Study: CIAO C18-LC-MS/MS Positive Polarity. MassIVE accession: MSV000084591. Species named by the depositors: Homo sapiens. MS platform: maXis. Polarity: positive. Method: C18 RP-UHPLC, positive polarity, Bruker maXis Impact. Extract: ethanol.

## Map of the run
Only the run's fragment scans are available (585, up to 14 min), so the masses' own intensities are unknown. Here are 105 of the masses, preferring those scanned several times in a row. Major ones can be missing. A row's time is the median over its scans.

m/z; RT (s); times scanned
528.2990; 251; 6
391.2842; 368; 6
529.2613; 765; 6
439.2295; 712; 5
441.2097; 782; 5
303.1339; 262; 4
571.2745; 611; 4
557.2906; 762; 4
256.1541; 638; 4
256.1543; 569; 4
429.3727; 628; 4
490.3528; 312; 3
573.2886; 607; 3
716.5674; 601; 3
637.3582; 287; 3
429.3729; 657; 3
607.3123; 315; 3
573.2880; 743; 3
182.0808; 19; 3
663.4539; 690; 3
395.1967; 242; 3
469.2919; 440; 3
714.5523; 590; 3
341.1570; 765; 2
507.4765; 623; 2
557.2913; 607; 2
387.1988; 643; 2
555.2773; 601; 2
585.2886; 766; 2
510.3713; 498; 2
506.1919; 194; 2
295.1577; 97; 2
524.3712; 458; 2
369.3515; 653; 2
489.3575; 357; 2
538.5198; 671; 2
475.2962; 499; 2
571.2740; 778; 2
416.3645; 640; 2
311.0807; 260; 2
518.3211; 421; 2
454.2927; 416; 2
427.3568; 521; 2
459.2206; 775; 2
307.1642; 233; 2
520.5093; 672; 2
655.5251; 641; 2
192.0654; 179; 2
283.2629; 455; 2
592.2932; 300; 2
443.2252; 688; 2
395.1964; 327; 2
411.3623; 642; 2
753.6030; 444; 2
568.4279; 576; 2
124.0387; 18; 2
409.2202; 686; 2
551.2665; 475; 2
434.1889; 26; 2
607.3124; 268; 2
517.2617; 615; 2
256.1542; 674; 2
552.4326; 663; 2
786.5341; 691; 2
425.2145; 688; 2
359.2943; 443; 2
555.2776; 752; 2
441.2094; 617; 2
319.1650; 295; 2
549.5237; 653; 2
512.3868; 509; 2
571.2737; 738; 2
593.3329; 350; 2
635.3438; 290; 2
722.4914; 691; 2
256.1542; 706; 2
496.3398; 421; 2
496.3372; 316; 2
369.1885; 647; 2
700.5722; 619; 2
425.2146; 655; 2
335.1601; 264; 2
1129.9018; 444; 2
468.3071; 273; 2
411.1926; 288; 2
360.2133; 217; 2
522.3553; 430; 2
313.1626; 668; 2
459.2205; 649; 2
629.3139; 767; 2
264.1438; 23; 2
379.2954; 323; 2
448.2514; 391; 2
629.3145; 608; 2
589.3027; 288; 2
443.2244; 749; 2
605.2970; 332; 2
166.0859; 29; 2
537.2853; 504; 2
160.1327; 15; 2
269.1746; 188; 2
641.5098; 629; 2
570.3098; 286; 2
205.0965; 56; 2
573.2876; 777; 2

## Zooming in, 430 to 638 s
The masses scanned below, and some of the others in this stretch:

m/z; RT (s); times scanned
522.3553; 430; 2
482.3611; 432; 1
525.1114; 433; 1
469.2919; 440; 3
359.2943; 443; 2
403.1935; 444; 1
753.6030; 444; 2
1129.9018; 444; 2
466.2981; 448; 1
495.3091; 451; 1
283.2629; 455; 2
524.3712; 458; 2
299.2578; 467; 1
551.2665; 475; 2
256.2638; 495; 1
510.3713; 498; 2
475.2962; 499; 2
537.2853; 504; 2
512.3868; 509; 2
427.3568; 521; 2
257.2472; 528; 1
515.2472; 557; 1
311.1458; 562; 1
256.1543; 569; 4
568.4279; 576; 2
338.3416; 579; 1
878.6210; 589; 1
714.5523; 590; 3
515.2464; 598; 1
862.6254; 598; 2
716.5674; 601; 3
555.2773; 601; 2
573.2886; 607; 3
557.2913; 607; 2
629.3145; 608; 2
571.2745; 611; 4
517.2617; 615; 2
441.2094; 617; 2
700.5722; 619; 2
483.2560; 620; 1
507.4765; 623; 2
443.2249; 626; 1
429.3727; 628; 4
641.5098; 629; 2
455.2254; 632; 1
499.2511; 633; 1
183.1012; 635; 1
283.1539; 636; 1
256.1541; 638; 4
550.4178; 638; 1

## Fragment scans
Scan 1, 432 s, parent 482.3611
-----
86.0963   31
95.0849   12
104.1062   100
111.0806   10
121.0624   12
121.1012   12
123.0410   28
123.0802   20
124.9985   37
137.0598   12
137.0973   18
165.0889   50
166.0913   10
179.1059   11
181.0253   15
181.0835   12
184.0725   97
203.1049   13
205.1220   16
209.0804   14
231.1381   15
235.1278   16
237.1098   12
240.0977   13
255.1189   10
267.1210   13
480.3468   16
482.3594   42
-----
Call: Likely the lipid LPC O-16:0 (C24H52NO6P, [M+H]+). A better scan would help confirm this.
Peak assignments:
  m/z 482.3594 precursor
  m/z 240.0977 C8H19NO5P+
  m/z 205.1220 C13H17O2+
  m/z 203.1049 C13H15O2+
  m/z 184.0725 C5H15NO4P+
  m/z 181.0253 C5H10O5P+
  m/z 179.1059 C11H15O2+
  m/z 124.9985 C2H6O4P+
  m/z 111.0806 C7H11O+
  m/z 104.1062 C5H14NO+
  m/z 95.0849 C7H11+
  m/z 86.0963 C5H12N+

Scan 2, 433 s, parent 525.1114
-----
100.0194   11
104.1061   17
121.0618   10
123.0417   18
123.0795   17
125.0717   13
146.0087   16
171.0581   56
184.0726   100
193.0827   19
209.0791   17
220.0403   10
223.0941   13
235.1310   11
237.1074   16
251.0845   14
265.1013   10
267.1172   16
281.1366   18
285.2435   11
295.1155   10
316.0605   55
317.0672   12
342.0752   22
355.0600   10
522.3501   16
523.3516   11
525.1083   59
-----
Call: Small ions: 104.1061 C5H14NO+. No formula scored well. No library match.

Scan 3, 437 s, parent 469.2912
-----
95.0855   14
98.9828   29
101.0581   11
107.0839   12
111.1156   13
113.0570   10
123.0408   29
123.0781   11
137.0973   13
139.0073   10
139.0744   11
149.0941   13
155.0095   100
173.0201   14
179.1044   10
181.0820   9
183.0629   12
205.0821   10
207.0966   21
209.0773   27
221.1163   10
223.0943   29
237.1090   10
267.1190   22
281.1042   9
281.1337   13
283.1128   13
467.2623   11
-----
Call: Best ion formula, uncertain: C22H46O8P+. A better scan would help confirm this.

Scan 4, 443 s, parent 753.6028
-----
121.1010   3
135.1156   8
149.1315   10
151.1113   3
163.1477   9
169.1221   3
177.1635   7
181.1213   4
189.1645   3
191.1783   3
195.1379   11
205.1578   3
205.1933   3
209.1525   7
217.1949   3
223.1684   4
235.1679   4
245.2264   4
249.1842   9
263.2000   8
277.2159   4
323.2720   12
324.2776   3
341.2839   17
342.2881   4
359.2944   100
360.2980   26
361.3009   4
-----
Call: The ion is C48H81O6+.

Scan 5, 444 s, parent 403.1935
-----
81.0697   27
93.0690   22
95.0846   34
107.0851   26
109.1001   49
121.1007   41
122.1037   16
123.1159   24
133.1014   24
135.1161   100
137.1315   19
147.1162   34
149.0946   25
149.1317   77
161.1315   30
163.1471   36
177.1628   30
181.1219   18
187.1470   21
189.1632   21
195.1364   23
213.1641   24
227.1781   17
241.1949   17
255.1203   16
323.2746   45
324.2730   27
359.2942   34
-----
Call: Small ions: 163.1471 C12H19+, 161.1315 C12H17+, 149.1317 C11H17+, 147.1162 C11H15+, 137.1315 C10H17+, 135.1161 C10H15+, 123.1159 C9H15+, 109.1001 C8H13+, 107.0851 C8H11+, 95.0846 C7H11+, 93.0690 C7H9+, 81.0697 C6H9+. Formula candidates: C23H31O4S+ 0.20. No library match.

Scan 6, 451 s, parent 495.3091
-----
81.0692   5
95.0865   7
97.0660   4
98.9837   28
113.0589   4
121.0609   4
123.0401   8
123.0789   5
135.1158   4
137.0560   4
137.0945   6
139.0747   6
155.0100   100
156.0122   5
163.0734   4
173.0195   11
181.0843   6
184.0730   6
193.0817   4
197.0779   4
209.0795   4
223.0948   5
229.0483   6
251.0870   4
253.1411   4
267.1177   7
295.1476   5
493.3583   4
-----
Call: A weak lead: LPG O-18:2, C24H47O8P, [M+H]+.
Peak assignments:
  m/z 223.0948 C12H15O4+
  m/z 173.0195 C3H10O6P+
  m/z 155.0100 C3H8O5P+
  m/z 139.0747 C8H11O2+
  m/z 137.0945 C9H13O+
  m/z 135.1158 C10H15+
  m/z 98.9837 H4O4P+
  m/z 81.0692 C6H9+

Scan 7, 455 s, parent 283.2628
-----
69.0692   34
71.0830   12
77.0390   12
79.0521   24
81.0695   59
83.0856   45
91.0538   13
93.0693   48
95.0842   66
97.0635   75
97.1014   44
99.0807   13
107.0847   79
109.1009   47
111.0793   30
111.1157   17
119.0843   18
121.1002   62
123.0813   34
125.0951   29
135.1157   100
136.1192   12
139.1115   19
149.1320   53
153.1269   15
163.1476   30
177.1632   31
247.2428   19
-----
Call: Likely formula C18H34O2 ([M+H]+, ion C18H35O2+).
Peak assignments:
  m/z 153.1269 C10H17O+
  m/z 149.1320 C11H17+
  m/z 139.1115 C9H15O+
  m/z 135.1157 C10H15+
  m/z 125.0951 C8H13O+
  m/z 119.0843 C9H11+
  m/z 111.1157 C8H15+
  m/z 111.0793 C7H11O+
  m/z 109.1009 C8H13+
  m/z 107.0847 C8H11+
  m/z 99.0807 C6H11O+
  m/z 97.1014 C7H13+
  m/z 97.0635 C6H9O+
  m/z 95.0842 C7H11+
  m/z 93.0693 C7H9+
  m/z 91.0538 C7H7+
  m/z 83.0856 C6H11+
  m/z 81.0695 C6H9+
  m/z 77.0390 C6H5+
  m/z 69.0692 C5H9+

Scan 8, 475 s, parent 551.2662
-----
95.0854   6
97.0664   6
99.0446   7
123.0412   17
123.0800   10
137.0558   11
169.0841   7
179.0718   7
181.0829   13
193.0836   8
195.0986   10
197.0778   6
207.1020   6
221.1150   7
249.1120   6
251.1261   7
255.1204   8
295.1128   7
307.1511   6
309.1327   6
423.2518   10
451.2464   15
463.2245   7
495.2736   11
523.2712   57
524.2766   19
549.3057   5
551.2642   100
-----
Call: Small ions: 95.0854 C7H11+. No formula scored well. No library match.

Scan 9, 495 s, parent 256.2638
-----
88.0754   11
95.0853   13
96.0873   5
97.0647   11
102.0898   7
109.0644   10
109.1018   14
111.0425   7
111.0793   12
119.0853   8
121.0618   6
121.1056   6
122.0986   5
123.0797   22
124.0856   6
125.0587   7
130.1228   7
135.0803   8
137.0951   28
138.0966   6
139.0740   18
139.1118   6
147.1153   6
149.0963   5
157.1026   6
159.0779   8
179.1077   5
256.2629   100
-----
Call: Best ion formula, uncertain: C16H34NO+. A better scan would help confirm this.

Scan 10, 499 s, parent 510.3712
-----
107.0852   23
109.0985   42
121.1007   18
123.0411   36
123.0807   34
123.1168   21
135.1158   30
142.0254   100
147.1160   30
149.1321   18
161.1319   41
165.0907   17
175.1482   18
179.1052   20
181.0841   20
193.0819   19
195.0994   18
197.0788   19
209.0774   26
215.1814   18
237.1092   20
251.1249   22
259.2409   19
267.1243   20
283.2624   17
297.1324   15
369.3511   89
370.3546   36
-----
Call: Likely formula C29H52NO4P ([M+H]+, ion C29H53NO4P+).

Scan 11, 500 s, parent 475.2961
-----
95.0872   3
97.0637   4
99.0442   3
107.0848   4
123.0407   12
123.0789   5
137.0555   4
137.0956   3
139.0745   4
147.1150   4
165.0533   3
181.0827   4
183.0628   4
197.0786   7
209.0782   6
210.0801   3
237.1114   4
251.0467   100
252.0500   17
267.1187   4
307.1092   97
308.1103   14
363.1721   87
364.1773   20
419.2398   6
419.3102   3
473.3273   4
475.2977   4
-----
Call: Likely formula C28H43O4P ([M+H]+, ion C28H44O4P+).

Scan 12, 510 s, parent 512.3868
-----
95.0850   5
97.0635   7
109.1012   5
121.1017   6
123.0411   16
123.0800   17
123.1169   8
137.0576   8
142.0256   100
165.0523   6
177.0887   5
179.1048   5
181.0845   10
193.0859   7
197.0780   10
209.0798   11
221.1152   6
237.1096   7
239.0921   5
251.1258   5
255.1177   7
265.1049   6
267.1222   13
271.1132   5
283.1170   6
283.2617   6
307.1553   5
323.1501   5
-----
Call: Best ion formula, uncertain: C29H55NO4P+.
Peak assignments:
  m/z 142.0256 C2H9NO4P+
  m/z 123.1169 C9H15+
  m/z 109.1012 C8H13+
  m/z 97.0635 C6H9O+
  m/z 95.0850 C7H11+
Ranked candidates for C29H54NO4P [M+H]+:
  CC(C)CCCC(C)C1CCC2C3CCC4CC(OP(=O)(O)OCCN)CCC4(C)C3CCC12C (in silico) 13%
  CC(C)CCCC(C)C1CCC2C3CCC4CC(NCCOP(=O)(O)O)CCC4(C)C3CCC12C (in silico) 3%
  none of these 84%

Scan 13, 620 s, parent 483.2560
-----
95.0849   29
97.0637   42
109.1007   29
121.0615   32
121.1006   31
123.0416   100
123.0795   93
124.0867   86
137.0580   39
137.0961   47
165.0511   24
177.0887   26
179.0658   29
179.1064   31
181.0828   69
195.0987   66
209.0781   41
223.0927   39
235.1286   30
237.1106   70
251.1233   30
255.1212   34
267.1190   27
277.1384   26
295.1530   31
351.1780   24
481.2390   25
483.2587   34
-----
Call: Small ions: 124.0867 C6H10N3+, 109.1007 C8H13+, 95.0849 C7H11+. No formula scored well. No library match.

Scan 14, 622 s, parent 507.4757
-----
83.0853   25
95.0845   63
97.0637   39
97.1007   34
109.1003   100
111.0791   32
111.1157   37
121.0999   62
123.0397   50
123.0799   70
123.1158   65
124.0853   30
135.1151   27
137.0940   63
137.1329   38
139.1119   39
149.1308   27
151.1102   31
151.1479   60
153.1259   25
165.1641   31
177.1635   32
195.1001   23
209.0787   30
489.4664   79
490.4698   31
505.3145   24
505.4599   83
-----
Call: Small ions: 151.1479 C11H19+, 123.1158 C9H15+, 109.1003 C8H13+, 97.1007 C7H13+, 95.0845 C7H11+, 83.0853 C6H11+. No formula scored well. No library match.

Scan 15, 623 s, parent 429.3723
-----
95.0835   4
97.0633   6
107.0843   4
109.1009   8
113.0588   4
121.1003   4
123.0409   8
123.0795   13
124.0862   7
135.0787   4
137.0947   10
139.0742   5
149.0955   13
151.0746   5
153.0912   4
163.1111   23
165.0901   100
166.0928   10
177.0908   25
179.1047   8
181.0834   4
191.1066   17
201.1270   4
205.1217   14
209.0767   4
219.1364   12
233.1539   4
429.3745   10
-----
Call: Best ion formula, uncertain: C29H49O2+.
Peak assignments:
  m/z 429.3745 precursor
  m/z 219.1364 C14H19O2+
  m/z 205.1217 C13H17O2+
  m/z 191.1066 C12H15O2+
  m/z 177.0908 C11H13O2+
  m/z 165.0901 C10H13O2+
  m/z 163.1111 C11H15O+
  m/z 151.0746 C9H11O2+
  m/z 149.0955 C10H13O+
  m/z 139.0742 C8H11O2+
  m/z 137.0947 C9H13O+
  m/z 109.1009 C8H13+
  m/z 107.0843 C8H11+
  m/z 97.0633 C6H9O+

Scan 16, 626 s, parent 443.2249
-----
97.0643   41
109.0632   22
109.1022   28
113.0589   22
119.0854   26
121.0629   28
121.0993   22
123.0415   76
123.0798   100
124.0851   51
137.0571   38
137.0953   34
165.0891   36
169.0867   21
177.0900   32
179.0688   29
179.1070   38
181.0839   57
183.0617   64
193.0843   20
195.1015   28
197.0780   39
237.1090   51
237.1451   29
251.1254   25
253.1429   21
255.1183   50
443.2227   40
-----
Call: Best ion formula, uncertain: C20H36NaO9+. A better scan would help confirm this.
Peak assignments:
  m/z 443.2227 precursor
  m/z 253.1429 C14H21O4+
  m/z 237.1451 C12H22NaO3+
  m/z 237.1090 C11H18NaO4+
  m/z 195.1015 C11H15O3+
  m/z 193.0843 C11H13O3+
  m/z 183.0617 C7H12NaO4+
  m/z 179.0688 C10H11O3+
  m/z 177.0900 C11H13O2+
  m/z 137.0953 C9H13O+
  m/z 119.0854 C9H11+
  m/z 113.0589 C6H9O2+
  m/z 97.0643 C6H9O+

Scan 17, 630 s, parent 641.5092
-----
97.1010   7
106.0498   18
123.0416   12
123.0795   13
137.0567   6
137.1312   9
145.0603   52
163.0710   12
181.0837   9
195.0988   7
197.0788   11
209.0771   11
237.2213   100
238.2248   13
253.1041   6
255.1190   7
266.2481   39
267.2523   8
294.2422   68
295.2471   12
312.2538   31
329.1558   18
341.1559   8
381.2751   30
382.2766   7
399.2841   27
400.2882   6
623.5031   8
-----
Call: The ion is C36H69N2O7+.

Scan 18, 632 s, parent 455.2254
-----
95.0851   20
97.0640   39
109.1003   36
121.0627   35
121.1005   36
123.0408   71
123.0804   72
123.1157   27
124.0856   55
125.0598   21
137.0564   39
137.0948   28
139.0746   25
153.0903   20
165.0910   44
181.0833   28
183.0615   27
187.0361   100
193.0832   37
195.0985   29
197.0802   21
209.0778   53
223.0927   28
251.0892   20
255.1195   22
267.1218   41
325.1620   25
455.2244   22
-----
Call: Small ions: 153.0903 C9H13O2+, 123.1157 C9H15+, 109.1003 C8H13+, 97.0640 C6H9O+, 95.0851 C7H11+. No formula scored well. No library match.

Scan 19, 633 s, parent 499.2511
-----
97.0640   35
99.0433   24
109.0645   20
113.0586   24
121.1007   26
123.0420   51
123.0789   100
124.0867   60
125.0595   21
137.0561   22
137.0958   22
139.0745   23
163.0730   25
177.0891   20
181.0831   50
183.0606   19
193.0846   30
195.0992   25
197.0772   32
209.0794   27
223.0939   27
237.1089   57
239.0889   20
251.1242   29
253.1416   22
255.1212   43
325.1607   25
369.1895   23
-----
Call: Best ion formula, uncertain: C23H40NaO10+.
Peak assignments:
  m/z 369.1895 C19H29O7+
  m/z 325.1607 C15H26NaO6+
  m/z 253.1416 C14H21O4+
  m/z 251.1242 C12H20NaO4+
  m/z 237.1089 C11H18NaO4+
  m/z 223.0939 C10H16NaO4+
  m/z 195.0992 C9H16NaO3+
  m/z 193.0846 C11H13O3+
  m/z 163.0730 C8H12NaO2+
  m/z 139.0745 C8H11O2+
  m/z 137.0958 C9H13O+
  m/z 125.0595 C7H9O2+
  m/z 113.0586 C6H9O2+
  m/z 109.0645 C7H9O+
  m/z 99.0433 C5H7O2+
  m/z 97.0640 C6H9O+

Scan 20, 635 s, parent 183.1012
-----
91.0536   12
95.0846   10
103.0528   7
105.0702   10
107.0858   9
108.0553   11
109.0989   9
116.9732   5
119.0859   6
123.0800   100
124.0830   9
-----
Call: Likely formula C10H14O3 ([M+H]+, ion C10H15O3+). A better scan would help confirm this.
Peak assignments:
  m/z 119.0859 C9H11+ (loss of CH2O2 + H2O)
  m/z 107.0858 C8H11+ (loss of C2H4O3)
  m/z 105.0702 C8H9+ (loss of C2H6O3)
  m/z 103.0528 C8H7+
  m/z 95.0846 C7H11+ (loss of C3H4O3)
  m/z 91.0536 C7H7+ (loss of C3H8O3)

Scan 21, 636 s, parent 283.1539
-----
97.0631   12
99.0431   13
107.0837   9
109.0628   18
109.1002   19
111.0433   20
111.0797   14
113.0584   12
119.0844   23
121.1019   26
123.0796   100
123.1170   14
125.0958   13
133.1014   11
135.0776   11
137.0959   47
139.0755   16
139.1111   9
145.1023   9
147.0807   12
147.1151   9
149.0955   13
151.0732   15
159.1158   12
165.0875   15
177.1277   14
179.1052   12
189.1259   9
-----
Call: Likely artemisinin, CC1CCC2C(C)C(=O)OC3OC4(C)CCC1C32OO4 (C15H22O5, [M+H]+).
Peak assignments:
  m/z 189.1259 C13H17O+ (loss of C2H6O4)
  m/z 179.1052 C11H15O2+
  m/z 159.1158 C12H15+
  m/z 149.0955 C10H13O+
  m/z 147.1151 C11H15+
  m/z 147.0807 C10H11O+
  m/z 139.1111 C9H15O+
  m/z 139.0755 C8H11O2+
  m/z 137.0959 C9H13O+
  m/z 133.1014 C10H13+
  m/z 125.0958 C8H13O+
  m/z 123.1170 C9H15+
  m/z 119.0844 C9H11+
  m/z 113.0584 C6H9O2+
  m/z 111.0797 C7H11O+
  m/z 111.0433 C6H7O2+
  m/z 109.1002 C8H13+
  m/z 99.0431 C5H7O2+
Ranked candidates for C15H22O5 [M+H]+:
  artemisinin, CC1CCC2C(C)C(=O)OC3OC4(C)CCC1C32OO4 71%
  CC1CCC2CC(=O)OC3(C)OC4(C)CCC1C23OO4 5%
  CC1CCC23OOC(C)(O2)C2OC3(C1)C(C)C(=O)C2C 4%
  CC1COC2OC3(C)CCC4C(C)C(=O)CC1C24OO3 3%
  none of these 17%

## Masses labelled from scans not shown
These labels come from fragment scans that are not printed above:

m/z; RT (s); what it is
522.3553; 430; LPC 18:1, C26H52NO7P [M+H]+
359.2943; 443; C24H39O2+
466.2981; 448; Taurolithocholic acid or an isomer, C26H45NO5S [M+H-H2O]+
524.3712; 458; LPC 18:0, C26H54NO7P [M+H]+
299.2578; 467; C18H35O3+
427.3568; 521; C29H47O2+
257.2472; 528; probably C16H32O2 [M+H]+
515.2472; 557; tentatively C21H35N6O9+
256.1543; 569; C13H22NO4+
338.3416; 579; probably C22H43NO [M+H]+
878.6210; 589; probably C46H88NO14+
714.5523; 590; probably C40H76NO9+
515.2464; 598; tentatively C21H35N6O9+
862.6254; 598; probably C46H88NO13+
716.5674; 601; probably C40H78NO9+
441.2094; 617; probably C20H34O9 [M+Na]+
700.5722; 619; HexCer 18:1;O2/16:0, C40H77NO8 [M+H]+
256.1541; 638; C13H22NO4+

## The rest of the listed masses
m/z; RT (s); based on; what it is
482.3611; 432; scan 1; likely LPC O-16:0, C24H52NO6P [M+H]+
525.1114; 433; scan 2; unassigned
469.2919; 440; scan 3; tentatively C22H46O8P+
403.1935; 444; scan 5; unassigned
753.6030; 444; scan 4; probably C48H81O6+
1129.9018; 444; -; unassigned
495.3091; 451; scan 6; tentatively LPG O-18:2, C24H47O8P [M+H]+
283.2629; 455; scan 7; probably C18H34O2 [M+H]+
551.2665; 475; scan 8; unassigned
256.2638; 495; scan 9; tentatively C16H34NO+
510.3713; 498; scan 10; probably C29H52NO4P [M+H]+
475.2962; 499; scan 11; probably C28H43O4P [M+H]+
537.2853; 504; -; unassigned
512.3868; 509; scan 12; tentatively C29H55NO4P+
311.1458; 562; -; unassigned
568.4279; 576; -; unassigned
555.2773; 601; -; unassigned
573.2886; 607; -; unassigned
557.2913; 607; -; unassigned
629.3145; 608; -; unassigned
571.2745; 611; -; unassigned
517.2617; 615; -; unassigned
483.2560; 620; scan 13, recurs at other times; unassigned (perhaps background, or a peak's tail)
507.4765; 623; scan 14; unassigned
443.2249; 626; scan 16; tentatively C20H36NaO9+
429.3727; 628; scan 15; tentatively C29H49O2+
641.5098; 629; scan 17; probably C36H69N2O7+
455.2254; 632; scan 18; unassigned
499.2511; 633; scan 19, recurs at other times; tentatively C23H40NaO10+ (perhaps background, or a peak's tail)
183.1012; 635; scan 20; probably C10H14O3 [M+H]+
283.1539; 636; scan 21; likely artemisinin, C15H22O5 [M+H]+
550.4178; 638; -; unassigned